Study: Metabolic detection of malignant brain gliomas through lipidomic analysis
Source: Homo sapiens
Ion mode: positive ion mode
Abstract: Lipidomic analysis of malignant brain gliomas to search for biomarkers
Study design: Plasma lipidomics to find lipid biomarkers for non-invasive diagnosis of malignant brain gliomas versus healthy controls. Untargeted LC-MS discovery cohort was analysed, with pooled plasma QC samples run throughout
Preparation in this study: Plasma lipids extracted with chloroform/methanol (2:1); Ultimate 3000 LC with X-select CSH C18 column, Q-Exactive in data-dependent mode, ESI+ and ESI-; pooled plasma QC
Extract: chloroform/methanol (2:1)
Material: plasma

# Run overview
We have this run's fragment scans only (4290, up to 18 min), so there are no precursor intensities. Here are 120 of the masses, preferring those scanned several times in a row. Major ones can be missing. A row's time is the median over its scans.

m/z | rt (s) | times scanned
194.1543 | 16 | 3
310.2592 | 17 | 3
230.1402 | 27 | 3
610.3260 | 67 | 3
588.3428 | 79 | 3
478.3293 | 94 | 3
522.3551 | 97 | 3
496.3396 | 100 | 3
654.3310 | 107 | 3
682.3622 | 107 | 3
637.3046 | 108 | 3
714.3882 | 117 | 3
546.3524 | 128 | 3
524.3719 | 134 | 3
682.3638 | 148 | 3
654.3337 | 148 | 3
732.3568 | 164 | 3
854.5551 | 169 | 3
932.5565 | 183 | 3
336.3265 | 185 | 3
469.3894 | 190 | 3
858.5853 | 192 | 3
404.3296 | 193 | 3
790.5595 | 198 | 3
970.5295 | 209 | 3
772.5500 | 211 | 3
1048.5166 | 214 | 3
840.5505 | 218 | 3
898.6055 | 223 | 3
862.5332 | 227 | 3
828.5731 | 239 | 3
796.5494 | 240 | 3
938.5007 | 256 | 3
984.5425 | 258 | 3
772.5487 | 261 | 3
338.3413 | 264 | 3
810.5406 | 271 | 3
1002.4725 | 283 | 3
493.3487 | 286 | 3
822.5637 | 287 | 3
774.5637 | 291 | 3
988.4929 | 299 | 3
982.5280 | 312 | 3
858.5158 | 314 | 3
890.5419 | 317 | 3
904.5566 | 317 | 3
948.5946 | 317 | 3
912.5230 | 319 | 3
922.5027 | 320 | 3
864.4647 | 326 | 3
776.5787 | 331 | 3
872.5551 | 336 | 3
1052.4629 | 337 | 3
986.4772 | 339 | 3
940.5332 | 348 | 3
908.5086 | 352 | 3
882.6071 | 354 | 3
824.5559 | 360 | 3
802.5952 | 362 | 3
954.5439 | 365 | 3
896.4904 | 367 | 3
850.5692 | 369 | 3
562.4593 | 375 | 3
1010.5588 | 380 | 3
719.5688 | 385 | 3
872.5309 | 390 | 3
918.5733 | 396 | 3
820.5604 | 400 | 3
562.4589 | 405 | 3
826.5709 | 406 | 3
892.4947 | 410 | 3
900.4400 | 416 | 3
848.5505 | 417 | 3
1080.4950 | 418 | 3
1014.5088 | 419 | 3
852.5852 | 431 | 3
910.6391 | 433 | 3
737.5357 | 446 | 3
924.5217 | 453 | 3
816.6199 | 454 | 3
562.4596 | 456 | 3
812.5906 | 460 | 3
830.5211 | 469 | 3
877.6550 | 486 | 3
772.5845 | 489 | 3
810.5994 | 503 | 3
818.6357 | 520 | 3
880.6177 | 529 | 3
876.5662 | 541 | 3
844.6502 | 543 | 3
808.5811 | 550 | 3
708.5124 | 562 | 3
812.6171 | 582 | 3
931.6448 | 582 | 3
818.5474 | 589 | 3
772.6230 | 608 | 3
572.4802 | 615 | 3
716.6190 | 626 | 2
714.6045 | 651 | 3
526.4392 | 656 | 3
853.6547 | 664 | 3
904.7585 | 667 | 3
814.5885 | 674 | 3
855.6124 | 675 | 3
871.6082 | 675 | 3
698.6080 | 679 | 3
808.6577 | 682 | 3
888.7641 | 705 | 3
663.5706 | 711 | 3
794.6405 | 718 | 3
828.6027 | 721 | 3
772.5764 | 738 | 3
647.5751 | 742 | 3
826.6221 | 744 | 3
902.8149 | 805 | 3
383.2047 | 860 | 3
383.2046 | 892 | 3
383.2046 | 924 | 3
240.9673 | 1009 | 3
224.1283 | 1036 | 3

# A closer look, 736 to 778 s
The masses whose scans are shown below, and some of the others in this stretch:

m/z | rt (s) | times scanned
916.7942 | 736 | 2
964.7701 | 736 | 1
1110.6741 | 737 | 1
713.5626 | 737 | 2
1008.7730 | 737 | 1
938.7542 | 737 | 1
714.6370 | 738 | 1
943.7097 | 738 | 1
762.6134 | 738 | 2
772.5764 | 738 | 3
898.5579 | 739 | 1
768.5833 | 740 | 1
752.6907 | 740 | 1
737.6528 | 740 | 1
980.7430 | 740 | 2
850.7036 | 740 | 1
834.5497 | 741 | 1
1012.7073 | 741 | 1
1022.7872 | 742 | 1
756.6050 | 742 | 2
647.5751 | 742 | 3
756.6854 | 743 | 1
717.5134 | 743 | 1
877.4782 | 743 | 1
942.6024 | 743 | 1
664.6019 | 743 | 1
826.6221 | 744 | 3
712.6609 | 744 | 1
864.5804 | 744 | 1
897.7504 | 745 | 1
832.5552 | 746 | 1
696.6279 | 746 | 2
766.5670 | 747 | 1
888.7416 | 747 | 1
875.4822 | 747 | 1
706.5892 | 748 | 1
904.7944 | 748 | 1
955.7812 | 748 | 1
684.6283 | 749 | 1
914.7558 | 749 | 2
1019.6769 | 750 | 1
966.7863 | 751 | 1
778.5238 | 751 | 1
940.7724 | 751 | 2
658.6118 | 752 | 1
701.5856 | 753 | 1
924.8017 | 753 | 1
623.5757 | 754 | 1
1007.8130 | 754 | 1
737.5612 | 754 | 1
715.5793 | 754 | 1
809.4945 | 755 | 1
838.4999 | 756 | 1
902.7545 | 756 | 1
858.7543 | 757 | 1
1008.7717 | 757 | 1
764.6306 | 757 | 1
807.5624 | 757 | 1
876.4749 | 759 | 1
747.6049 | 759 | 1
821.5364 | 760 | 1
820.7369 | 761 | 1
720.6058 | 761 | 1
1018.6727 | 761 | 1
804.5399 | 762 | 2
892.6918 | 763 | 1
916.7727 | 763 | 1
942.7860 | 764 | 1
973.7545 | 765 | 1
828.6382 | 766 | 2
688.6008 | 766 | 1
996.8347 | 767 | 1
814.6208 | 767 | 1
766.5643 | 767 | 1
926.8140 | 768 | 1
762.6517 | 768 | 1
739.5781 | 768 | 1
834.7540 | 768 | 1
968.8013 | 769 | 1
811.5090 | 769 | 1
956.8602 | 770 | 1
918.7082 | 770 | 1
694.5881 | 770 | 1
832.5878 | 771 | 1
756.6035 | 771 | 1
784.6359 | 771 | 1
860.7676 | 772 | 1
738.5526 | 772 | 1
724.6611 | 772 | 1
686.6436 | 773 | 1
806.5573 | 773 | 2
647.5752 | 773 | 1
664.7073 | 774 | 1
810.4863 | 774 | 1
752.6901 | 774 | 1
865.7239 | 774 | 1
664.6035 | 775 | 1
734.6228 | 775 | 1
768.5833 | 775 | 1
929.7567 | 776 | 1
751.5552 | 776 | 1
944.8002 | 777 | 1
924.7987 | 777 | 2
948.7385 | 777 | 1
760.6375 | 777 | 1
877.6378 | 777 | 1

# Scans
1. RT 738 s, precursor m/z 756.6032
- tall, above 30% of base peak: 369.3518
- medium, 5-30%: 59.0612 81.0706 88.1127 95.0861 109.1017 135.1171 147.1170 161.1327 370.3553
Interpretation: By mass alone: 161.1327 C12H17+, 147.1170 C11H15+, 135.1171 C10H15+, 109.1017 C8H13+, 95.0861 C7H11+, 88.1127 C5H14N+, 81.0706 C6H9+, 59.0612 C2H7N2+.

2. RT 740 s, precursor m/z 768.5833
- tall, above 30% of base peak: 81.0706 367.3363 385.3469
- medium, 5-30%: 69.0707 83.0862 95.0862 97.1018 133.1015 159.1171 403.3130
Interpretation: Tentative composition C40H82NO12+. This spectrum alone may not be enough to confirm it. Confidence 0.60.
Chance of each structure for C40H78O12 [M+NH4]+: 0.23 CCCCCCCCCCCC(=O)OCCOCCOCCOCCOCCOCCOCCOCCOCCOC(=O)CCCCCCCCC; 0.77 something else
Peak assignments: m/z 385.3469 C27H45O+; m/z 367.3363 C27H43+; m/z 159.1171 C12H15+; m/z 133.1015 C10H13+; m/z 97.1018 C7H13+; m/z 95.0862 C7H11+; m/z 83.0862 C6H11+; m/z 81.0706 C6H9+; m/z 69.0707 C5H9+

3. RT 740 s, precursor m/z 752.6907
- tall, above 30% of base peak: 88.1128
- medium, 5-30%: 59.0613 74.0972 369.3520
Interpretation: Tentative composition C50H90NO3+. Confidence 0.74.
Peak assignments: m/z 369.3520 C27H45+

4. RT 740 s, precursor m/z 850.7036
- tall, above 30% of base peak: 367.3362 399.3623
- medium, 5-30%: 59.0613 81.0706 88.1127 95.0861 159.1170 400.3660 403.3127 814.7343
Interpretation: Tentative composition C53H94NaO6+.

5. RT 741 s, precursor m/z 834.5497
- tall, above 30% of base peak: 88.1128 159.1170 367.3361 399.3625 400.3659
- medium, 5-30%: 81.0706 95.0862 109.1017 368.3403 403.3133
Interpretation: By mass alone: 159.1170 C12H15+, 109.1017 C8H13+, 95.0862 C7H11+, 88.1128 C5H14N+, 81.0706 C6H9+.

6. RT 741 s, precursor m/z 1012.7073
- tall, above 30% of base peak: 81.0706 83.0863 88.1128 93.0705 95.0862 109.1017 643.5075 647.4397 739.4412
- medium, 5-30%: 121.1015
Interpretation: By mass alone: 121.1015 C9H13+, 109.1017 C8H13+, 95.0862 C7H11+, 93.0705 C7H9+, 88.1128 C5H14N+, 83.0863 C6H11+, 81.0706 C6H9+.

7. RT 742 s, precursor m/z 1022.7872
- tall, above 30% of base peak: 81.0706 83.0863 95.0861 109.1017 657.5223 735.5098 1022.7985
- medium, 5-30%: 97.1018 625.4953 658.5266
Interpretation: By mass alone: 109.1017 C8H13+, 97.1018 C7H13+, 95.0861 C7H11+, 83.0863 C6H11+, 81.0706 C6H9+.

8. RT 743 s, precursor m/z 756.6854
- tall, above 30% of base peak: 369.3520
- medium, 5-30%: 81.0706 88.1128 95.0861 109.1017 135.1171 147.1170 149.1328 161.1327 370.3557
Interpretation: Ranked ion formulas (unconfirmed): C49H90NO4+, score 0.70. Under C49H90NO4+: fragment formulas: 369.3520 C27H45+, 161.1327 C12H17+, 149.1328 C11H17+, 147.1170 C11H15+, 135.1171 C10H15+, 109.1017 C8H13+, 95.0861 C7H11+, 81.0706 C6H9+.

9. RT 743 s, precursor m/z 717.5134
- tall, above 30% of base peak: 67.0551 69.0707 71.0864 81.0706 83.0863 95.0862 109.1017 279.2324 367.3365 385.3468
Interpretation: By mass alone: 109.1017 C8H13+, 95.0862 C7H11+, 83.0863 C6H11+, 81.0706 C6H9+, 71.0864 C5H11+, 69.0707 C5H9+, 67.0551 C5H7+.

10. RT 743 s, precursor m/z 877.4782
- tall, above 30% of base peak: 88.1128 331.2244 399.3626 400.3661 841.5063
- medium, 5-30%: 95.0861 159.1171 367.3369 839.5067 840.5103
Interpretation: Mass differences fit HCl to 841.5063. By mass alone: 159.1171 C12H15+, 95.0861 C7H11+, 88.1128 C5H14N+.

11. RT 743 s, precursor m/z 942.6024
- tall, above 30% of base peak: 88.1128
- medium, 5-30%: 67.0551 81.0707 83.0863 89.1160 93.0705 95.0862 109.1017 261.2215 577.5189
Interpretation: By mass alone: 109.1017 C8H13+, 95.0862 C7H11+, 93.0705 C7H9+, 88.1128 C5H14N+, 83.0863 C6H11+, 81.0707 C6H9+, 67.0551 C5H7+.

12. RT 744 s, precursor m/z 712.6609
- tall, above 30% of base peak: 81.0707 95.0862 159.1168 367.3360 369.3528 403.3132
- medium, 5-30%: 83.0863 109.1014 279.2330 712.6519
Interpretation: A weak lead: CE 20:1;O, C47H82O3, [M+NH4]+. Confidence 0.80.
Peak assignments: m/z 369.3528 C27H45+; m/z 367.3360 C27H43+; m/z 279.2330 C18H31O2+; m/z 159.1168 C12H15+; m/z 109.1014 C8H13+; m/z 95.0862 C7H11+; m/z 83.0863 C6H11+; m/z 81.0707 C6H9+

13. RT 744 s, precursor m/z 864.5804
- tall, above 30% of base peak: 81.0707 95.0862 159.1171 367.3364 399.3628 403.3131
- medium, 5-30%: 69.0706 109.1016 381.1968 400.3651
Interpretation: By mass alone: 159.1171 C12H15+, 109.1016 C8H13+, 95.0862 C7H11+, 81.0707 C6H9+, 69.0706 C5H9+.

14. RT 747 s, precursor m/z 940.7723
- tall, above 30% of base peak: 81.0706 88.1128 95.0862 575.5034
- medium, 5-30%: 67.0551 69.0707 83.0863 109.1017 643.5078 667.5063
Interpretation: By mass alone: 109.1017 C8H13+, 95.0862 C7H11+, 88.1128 C5H14N+, 83.0863 C6H11+, 81.0706 C6H9+, 69.0707 C5H9+, 67.0551 C5H7+.

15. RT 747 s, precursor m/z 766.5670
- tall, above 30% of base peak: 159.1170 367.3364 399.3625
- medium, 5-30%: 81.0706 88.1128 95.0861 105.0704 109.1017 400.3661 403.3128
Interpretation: By mass alone: 159.1170 C12H15+, 109.1017 C8H13+, 105.0704 C8H9+, 95.0861 C7H11+, 88.1128 C5H14N+, 81.0706 C6H9+.

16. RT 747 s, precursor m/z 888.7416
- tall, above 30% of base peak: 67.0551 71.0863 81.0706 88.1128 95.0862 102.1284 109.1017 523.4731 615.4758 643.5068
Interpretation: Tentative composition C58H98NO5+. Another ion of the same compound would help confirm this. Confidence 0.78.
Peak assignments: m/z 615.4758 C42H63O3+; m/z 523.4731 C33H63O4+; m/z 109.1017 C8H13+; m/z 102.1284 C6H16N+; m/z 95.0862 C7H11+; m/z 88.1128 C5H14N+; m/z 81.0706 C6H9+; m/z 71.0863 C5H11+; m/z 67.0551 C5H7+

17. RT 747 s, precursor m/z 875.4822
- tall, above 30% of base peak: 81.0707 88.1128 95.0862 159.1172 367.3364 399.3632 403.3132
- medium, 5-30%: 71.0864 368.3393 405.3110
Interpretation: By mass alone: 159.1172 C12H15+, 95.0862 C7H11+, 88.1128 C5H14N+, 81.0707 C6H9+, 71.0864 C5H11+.

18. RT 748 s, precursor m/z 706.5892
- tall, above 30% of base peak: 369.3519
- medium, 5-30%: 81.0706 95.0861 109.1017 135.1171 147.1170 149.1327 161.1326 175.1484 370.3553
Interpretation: By mass alone: 161.1326 C12H17+, 149.1327 C11H17+, 147.1170 C11H15+, 135.1171 C10H15+, 109.1017 C8H13+, 95.0861 C7H11+, 81.0706 C6H9+.

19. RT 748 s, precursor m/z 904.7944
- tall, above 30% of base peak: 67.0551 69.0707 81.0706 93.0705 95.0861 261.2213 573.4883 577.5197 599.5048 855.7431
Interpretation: Tentative composition C56H106NO7+. Confidence 0.83.
Peak assignments: m/z 855.7431 C55H99O6+; m/z 577.5197 C37H69O4+; m/z 573.4883 C37H65O4+; m/z 261.2213 C18H29O+; m/z 95.0861 C7H11+; m/z 93.0705 C7H9+; m/z 81.0706 C6H9+; m/z 69.0707 C5H9+; m/z 67.0551 C5H7+

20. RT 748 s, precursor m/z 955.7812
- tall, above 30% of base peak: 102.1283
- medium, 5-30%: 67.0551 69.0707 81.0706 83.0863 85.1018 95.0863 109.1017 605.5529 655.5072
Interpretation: By mass alone: 109.1017 C8H13+, 102.1283 C6H16N+, 95.0863 C7H11+, 85.1018 C6H13+, 83.0863 C6H11+, 81.0706 C6H9+, 69.0707 C5H9+, 67.0551 C5H7+.

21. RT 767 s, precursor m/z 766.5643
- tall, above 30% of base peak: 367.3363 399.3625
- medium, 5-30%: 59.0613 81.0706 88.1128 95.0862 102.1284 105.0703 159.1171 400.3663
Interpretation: By mass alone: 159.1171 C12H15+, 105.0703 C8H9+, 102.1284 C6H16N+, 95.0862 C7H11+, 88.1128 C5H14N+, 81.0706 C6H9+, 59.0613 C2H7N2+.

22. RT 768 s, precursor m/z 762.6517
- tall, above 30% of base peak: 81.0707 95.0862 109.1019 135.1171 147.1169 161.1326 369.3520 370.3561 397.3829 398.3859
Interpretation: By mass alone: 161.1326 C12H17+, 147.1169 C11H15+, 135.1171 C10H15+, 109.1019 C8H13+, 95.0862 C7H11+, 81.0707 C6H9+.

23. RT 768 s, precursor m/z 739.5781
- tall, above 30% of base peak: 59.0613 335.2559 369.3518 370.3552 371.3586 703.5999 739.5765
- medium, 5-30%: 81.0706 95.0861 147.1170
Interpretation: By mass alone: 147.1170 C11H15+, 95.0861 C7H11+, 81.0706 C6H9+, 59.0613 C2H7N2+.

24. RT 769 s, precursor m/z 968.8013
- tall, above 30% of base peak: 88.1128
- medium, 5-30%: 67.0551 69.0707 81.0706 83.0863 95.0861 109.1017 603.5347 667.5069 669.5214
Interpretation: By mass alone: 109.1017 C8H13+, 95.0861 C7H11+, 88.1128 C5H14N+, 83.0863 C6H11+, 81.0706 C6H9+, 69.0707 C5H9+, 67.0551 C5H7+.

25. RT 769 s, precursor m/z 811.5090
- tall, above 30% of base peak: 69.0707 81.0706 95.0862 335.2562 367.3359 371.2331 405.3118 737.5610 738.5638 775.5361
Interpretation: Mass differences fit HCl to 775.5361. By mass alone: 95.0862 C7H11+, 81.0706 C6H9+, 69.0707 C5H9+.

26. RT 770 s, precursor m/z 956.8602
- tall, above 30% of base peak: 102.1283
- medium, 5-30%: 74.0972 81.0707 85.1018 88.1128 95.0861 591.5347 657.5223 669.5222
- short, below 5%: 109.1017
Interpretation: Tentative composition C61H114NO6+. A better scan would help confirm this. Confidence 0.84.
Peak assignments: m/z 591.5347 C38H71O4+; m/z 109.1017 C8H13+; m/z 95.0861 C7H11+; m/z 85.1018 C6H13+; m/z 81.0707 C6H9+

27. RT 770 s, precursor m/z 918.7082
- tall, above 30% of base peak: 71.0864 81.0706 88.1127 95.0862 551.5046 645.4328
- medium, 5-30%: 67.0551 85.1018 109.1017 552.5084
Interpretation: By mass alone: 109.1017 C8H13+, 95.0862 C7H11+, 88.1127 C5H14N+, 85.1018 C6H13+, 81.0706 C6H9+, 71.0864 C5H11+, 67.0551 C5H7+.

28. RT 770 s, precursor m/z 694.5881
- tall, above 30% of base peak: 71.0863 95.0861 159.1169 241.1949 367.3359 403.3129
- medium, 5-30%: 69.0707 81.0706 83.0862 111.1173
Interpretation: Ion C43H81ClNO3+, likely [M+NH4]+ of C43H77ClO3; structure open. Confidence 0.80.
Chance of each structure for C43H77ClO3 [M+NH4]+: 0.11 CCCCCCCCCCCCCCCC(=O)OC1CCC2(C)C3CCC4(C)C(C(C)CCCC(C)C)CCC4C3CC(Cl)C2(O)C1 (in silico); 0.04 CCCCCCCCCCCCCCCC(=O)OC1CC2C3CCC(C(C)CCCC(C)C)C3(C)CCC2C2(C)CCC(Cl)CC12O (in silico); 0.85 something else
Peak assignments: m/z 367.3359 C27H43+; m/z 241.1949 C18H25+; m/z 159.1169 C12H15+; m/z 111.1173 C8H15+; m/z 95.0861 C7H11+; m/z 83.0862 C6H11+; m/z 81.0706 C6H9+; m/z 71.0863 C5H11+; m/z 69.0707 C5H9+

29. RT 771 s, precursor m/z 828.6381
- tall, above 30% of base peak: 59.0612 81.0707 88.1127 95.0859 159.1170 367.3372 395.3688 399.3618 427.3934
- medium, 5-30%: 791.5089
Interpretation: By mass alone: 159.1170 C12H15+, 95.0859 C7H11+, 88.1127 C5H14N+, 81.0707 C6H9+, 59.0612 C2H7N2+.

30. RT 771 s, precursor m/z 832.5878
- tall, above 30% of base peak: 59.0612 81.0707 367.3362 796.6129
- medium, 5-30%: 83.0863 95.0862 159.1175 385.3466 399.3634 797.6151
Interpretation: Mass differences fit HCl to 796.6129. By mass alone: 159.1175 C12H15+, 95.0862 C7H11+, 83.0863 C6H11+, 81.0707 C6H9+, 59.0612 C2H7N2+.

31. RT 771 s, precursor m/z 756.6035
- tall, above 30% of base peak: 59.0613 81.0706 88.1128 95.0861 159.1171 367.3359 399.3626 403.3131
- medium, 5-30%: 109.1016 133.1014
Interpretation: By mass alone: 159.1171 C12H15+, 133.1014 C10H13+, 109.1016 C8H13+, 95.0861 C7H11+, 88.1128 C5H14N+, 81.0706 C6H9+, 59.0613 C2H7N2+.

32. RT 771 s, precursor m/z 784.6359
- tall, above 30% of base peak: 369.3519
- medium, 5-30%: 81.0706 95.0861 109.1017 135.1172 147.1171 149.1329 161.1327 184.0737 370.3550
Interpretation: By mass alone: 161.1327 C12H17+, 149.1329 C11H17+, 147.1171 C11H15+, 135.1172 C10H15+, 109.1017 C8H13+, 95.0861 C7H11+, 81.0706 C6H9+.

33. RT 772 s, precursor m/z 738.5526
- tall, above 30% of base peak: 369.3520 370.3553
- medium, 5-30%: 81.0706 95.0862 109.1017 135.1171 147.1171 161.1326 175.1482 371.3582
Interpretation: By mass alone: 161.1326 C12H17+, 147.1171 C11H15+, 135.1171 C10H15+, 109.1017 C8H13+, 95.0862 C7H11+, 81.0706 C6H9+.

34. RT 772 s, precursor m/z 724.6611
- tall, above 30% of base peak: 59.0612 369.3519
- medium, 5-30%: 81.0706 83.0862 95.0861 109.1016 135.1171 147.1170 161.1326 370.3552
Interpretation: A weak lead: CE 21:2;O, C48H82O3, [M+NH4]+. Confidence 0.80.
Peak assignments: m/z 369.3519 C27H45+; m/z 161.1326 C12H17+; m/z 147.1170 C11H15+; m/z 135.1171 C10H15+; m/z 109.1016 C8H13+; m/z 95.0861 C7H11+; m/z 83.0862 C6H11+; m/z 81.0706 C6H9+

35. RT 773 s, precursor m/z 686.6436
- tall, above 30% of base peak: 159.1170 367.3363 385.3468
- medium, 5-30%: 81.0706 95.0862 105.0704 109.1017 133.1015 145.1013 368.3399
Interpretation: [M+NH4]+ of C45H80O3; a weak lead is CCCCCCCCCCCCCCCCCC(=O)OC1CCC2(C)C3CCC4(C)C(C(C)CCCC(C)C)CCC4C3CC3OC32C1 or something close to it. Confidence 0.52.
Chance of each structure for C45H80O3 [M+NH4]+: 0.19 CCCCCCCCCCCCCCCCCC(=O)OC1CCC2(C)C3CCC4(C)C(C(C)CCCC(C)C)CCC4C3CC3OC32C1; 0.08 CCCCCCCCCCCCCCCCCC(=O)OC1CC(O)CC2=CCC3C4CCC(C(C)CCCC(C)C)C4(C)CCC3C21C; 0.05 CCCCCCCCCCCCCCCCCC(=O)OC1CCC2(C)C(=CC(O)C3C2CCC2(C)C(C(C)CCCC(C)C)CCC32)C1; 0.68 something else
Peak assignments: m/z 385.3468 C27H45O+; m/z 367.3363 C27H43+; m/z 159.1170 C12H15+; m/z 145.1013 C11H13+; m/z 133.1015 C10H13+; m/z 109.1017 C8H13+; m/z 105.0704 C8H9+; m/z 95.0862 C7H11+; m/z 81.0706 C6H9+

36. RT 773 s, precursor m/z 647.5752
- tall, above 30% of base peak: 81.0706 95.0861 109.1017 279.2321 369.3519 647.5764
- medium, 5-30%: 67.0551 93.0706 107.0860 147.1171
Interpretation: A weak lead: CE 18:3, C45H74O2, [M+H]+. Confidence 0.58.
Peak assignments: m/z 647.5764 C45H75O2+ (precursor); m/z 369.3519 C27H45+; m/z 279.2321 C18H31O2+; m/z 147.1171 C11H15+; m/z 109.1017 C8H13+; m/z 107.0860 C8H11+; m/z 95.0861 C7H11+; m/z 93.0706 C7H9+; m/z 81.0706 C6H9+; m/z 67.0551 C5H7+

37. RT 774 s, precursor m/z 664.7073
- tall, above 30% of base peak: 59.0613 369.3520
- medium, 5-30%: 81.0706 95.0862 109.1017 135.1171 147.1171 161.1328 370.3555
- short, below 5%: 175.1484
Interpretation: By mass alone: 161.1328 C12H17+, 147.1171 C11H15+, 135.1171 C10H15+, 109.1017 C8H13+, 95.0862 C7H11+, 81.0706 C6H9+, 59.0613 C2H7N2+.

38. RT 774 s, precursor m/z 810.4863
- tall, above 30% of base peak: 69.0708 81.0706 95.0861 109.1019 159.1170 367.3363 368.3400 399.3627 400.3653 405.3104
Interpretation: By mass alone: 159.1170 C12H15+, 109.1019 C8H13+, 95.0861 C7H11+, 81.0706 C6H9+, 69.0708 C5H9+.

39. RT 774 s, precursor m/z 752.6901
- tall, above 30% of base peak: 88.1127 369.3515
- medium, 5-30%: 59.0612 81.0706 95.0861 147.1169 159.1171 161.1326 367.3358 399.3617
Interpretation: Tentative composition C50H90NO3+. Confidence 0.74.
Peak assignments: m/z 399.3617 C28H47O+; m/z 369.3515 C27H45+; m/z 367.3358 C27H43+; m/z 161.1326 C12H17+; m/z 159.1171 C12H15+; m/z 147.1169 C11H15+; m/z 95.0861 C7H11+; m/z 81.0706 C6H9+

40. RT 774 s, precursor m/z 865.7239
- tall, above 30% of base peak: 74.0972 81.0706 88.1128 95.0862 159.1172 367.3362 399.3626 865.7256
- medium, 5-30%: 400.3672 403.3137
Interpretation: Ion C54H98NaO6+, likely [M+Na]+ of C54H98O6; structure open. A better scan would help confirm this. Confidence 0.85.
Peak assignments: m/z 865.7256 C54H98NaO6+ (precursor); m/z 159.1172 C12H15+; m/z 95.0862 C7H11+; m/z 81.0706 C6H9+

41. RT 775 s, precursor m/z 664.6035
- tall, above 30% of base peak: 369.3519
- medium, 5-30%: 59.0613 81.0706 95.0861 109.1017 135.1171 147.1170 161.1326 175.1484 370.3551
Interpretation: Elutes with scan 36, and together they fit one molecule, C45H74O2, as [M+H]+ there and [M+NH4]+ here. Lipid: CE 18:3 (C45H74O2, [M+NH4]+).
Peak assignments: m/z 369.3519 C27H45+; m/z 175.1484 C13H19+; m/z 161.1326 C12H17+; m/z 147.1170 C11H15+; m/z 135.1171 C10H15+; m/z 109.1017 C8H13+; m/z 95.0861 C7H11+; m/z 81.0706 C6H9+

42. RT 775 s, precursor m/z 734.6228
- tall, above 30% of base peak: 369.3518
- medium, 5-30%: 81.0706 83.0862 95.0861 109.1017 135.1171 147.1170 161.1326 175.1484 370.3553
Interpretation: By mass alone: 161.1326 C12H17+, 147.1170 C11H15+, 135.1171 C10H15+, 109.1017 C8H13+, 95.0861 C7H11+, 83.0862 C6H11+, 81.0706 C6H9+. Ranked ion formulas (unconfirmed): C52H80NO+, score 0.12.

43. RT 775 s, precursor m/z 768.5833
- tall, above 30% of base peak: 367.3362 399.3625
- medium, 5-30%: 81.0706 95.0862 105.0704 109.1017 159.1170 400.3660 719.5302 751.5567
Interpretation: Mass differences fit NH3 to 751.5567. By mass alone: 159.1170 C12H15+, 109.1017 C8H13+, 105.0704 C8H9+, 95.0862 C7H11+, 81.0706 C6H9+.

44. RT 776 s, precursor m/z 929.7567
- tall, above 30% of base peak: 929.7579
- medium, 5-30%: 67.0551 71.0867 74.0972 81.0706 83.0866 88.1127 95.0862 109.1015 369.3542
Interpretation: The ion is C59H102NaO6+. Confidence 0.90.
Peak assignments: m/z 929.7579 C59H102NaO6+ (precursor); m/z 369.3542 C27H45+; m/z 109.1015 C8H13+; m/z 95.0862 C7H11+; m/z 83.0866 C6H11+; m/z 81.0706 C6H9+; m/z 71.0867 C5H11+; m/z 67.0551 C5H7+

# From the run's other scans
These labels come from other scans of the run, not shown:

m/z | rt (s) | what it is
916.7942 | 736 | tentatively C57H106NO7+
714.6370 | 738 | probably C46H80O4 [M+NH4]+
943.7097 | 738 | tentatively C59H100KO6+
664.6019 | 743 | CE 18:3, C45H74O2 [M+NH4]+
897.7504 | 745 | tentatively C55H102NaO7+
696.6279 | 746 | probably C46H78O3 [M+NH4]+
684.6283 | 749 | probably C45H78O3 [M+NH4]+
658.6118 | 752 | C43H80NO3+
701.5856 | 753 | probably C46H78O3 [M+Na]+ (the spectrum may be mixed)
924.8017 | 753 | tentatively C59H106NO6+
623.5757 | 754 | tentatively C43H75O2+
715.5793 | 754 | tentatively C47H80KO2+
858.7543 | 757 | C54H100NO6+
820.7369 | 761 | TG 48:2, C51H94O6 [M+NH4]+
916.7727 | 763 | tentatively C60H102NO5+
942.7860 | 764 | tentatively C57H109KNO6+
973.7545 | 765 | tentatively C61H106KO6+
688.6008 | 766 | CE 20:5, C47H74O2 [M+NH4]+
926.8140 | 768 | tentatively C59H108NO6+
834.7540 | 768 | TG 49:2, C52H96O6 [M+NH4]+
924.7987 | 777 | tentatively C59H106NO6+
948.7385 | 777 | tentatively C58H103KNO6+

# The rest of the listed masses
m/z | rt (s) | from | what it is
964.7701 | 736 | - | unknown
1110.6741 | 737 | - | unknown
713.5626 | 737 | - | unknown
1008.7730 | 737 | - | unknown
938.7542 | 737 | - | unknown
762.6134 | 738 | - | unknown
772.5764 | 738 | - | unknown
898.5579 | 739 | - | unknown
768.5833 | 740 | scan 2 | tentatively C40H82NO12+
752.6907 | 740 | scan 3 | tentatively C50H90NO3+
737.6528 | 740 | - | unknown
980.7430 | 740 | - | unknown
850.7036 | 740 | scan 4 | perhaps an isotope peak of C53H94NaO6+
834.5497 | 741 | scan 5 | unknown
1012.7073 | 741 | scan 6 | unknown
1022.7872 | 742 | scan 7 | unknown
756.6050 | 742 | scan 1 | unknown
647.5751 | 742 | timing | probably [M+H]+ of the molecule that gives 664.6019 (CE 18:3)
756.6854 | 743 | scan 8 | unknown
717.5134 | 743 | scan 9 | unknown
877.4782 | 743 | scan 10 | unknown
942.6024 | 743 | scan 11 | unknown
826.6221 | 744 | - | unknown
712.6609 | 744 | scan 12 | tentatively CE 20:1;O, C47H82O3 [M+NH4]+
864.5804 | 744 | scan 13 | unknown
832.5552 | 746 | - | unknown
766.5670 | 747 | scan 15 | unknown
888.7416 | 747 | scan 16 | tentatively C58H98NO5+
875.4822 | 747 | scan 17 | unknown
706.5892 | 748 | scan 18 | unknown
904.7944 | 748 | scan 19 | tentatively C56H106NO7+
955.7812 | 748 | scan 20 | unknown
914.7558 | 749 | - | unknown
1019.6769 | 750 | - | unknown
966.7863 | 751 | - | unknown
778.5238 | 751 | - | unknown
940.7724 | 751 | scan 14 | unknown
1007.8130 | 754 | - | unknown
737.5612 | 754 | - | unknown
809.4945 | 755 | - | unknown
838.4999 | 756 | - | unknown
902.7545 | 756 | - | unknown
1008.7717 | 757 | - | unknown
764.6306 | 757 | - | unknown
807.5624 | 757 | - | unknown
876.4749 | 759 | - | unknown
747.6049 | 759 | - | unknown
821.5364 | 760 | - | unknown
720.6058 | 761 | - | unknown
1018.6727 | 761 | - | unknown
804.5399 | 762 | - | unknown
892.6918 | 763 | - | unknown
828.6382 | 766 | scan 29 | unknown
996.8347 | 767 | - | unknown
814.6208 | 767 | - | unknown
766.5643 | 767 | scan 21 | unknown
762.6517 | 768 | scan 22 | unknown
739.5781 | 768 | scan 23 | unknown
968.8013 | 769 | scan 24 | unknown
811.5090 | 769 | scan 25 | unknown
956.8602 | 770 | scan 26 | tentatively C61H114NO6+
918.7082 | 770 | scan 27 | unknown
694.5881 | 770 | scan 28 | probably C43H77ClO3 [M+NH4]+
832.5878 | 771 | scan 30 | unknown
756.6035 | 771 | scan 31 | unknown
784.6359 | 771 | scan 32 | unknown
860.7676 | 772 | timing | probably [M+NH4]+ of the molecule that gives 865.7239 (C54H98O6)
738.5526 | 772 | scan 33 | unknown
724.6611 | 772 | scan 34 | tentatively CE 21:2;O, C48H82O3 [M+NH4]+
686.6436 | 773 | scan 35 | tentatively CCCCCCCCCCCCCCCCCC(=O)OC1CCC2(C)C3CCC4(C)C(C(C)CCCC(C)C)CCC4C3CC3OC32C1 or an isomer, C45H80O3 [M+NH4]+
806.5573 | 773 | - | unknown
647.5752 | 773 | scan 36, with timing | probably [M+H]+ of the molecule that gives 664.6035 (CE 18:3)
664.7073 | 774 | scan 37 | unknown
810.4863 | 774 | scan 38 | unknown
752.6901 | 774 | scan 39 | tentatively C50H90NO3+
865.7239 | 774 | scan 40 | probably C54H98O6 [M+Na]+
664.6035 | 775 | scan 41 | CE 18:3, C45H74O2 [M+NH4]+
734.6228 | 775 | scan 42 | unknown
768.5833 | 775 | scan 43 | unknown
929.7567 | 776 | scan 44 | C59H102NaO6+
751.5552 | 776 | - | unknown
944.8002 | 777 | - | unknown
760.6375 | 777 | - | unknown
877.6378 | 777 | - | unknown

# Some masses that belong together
- At 743 s, 2 masses probably come from one molecule, CE 18:3 (C45H74O2): 664.6019 [M+NH4]+ and 647.5751 [M+H]+.
- At 774 s, 2 masses probably come from one molecule, C54H98O6: 865.7239 [M+Na]+ and 860.7676 [M+NH4]+.
- At 775 s, 2 masses probably come from one molecule, CE 18:3 (C45H74O2): 664.6035 [M+NH4]+ and 647.5752 [M+H]+.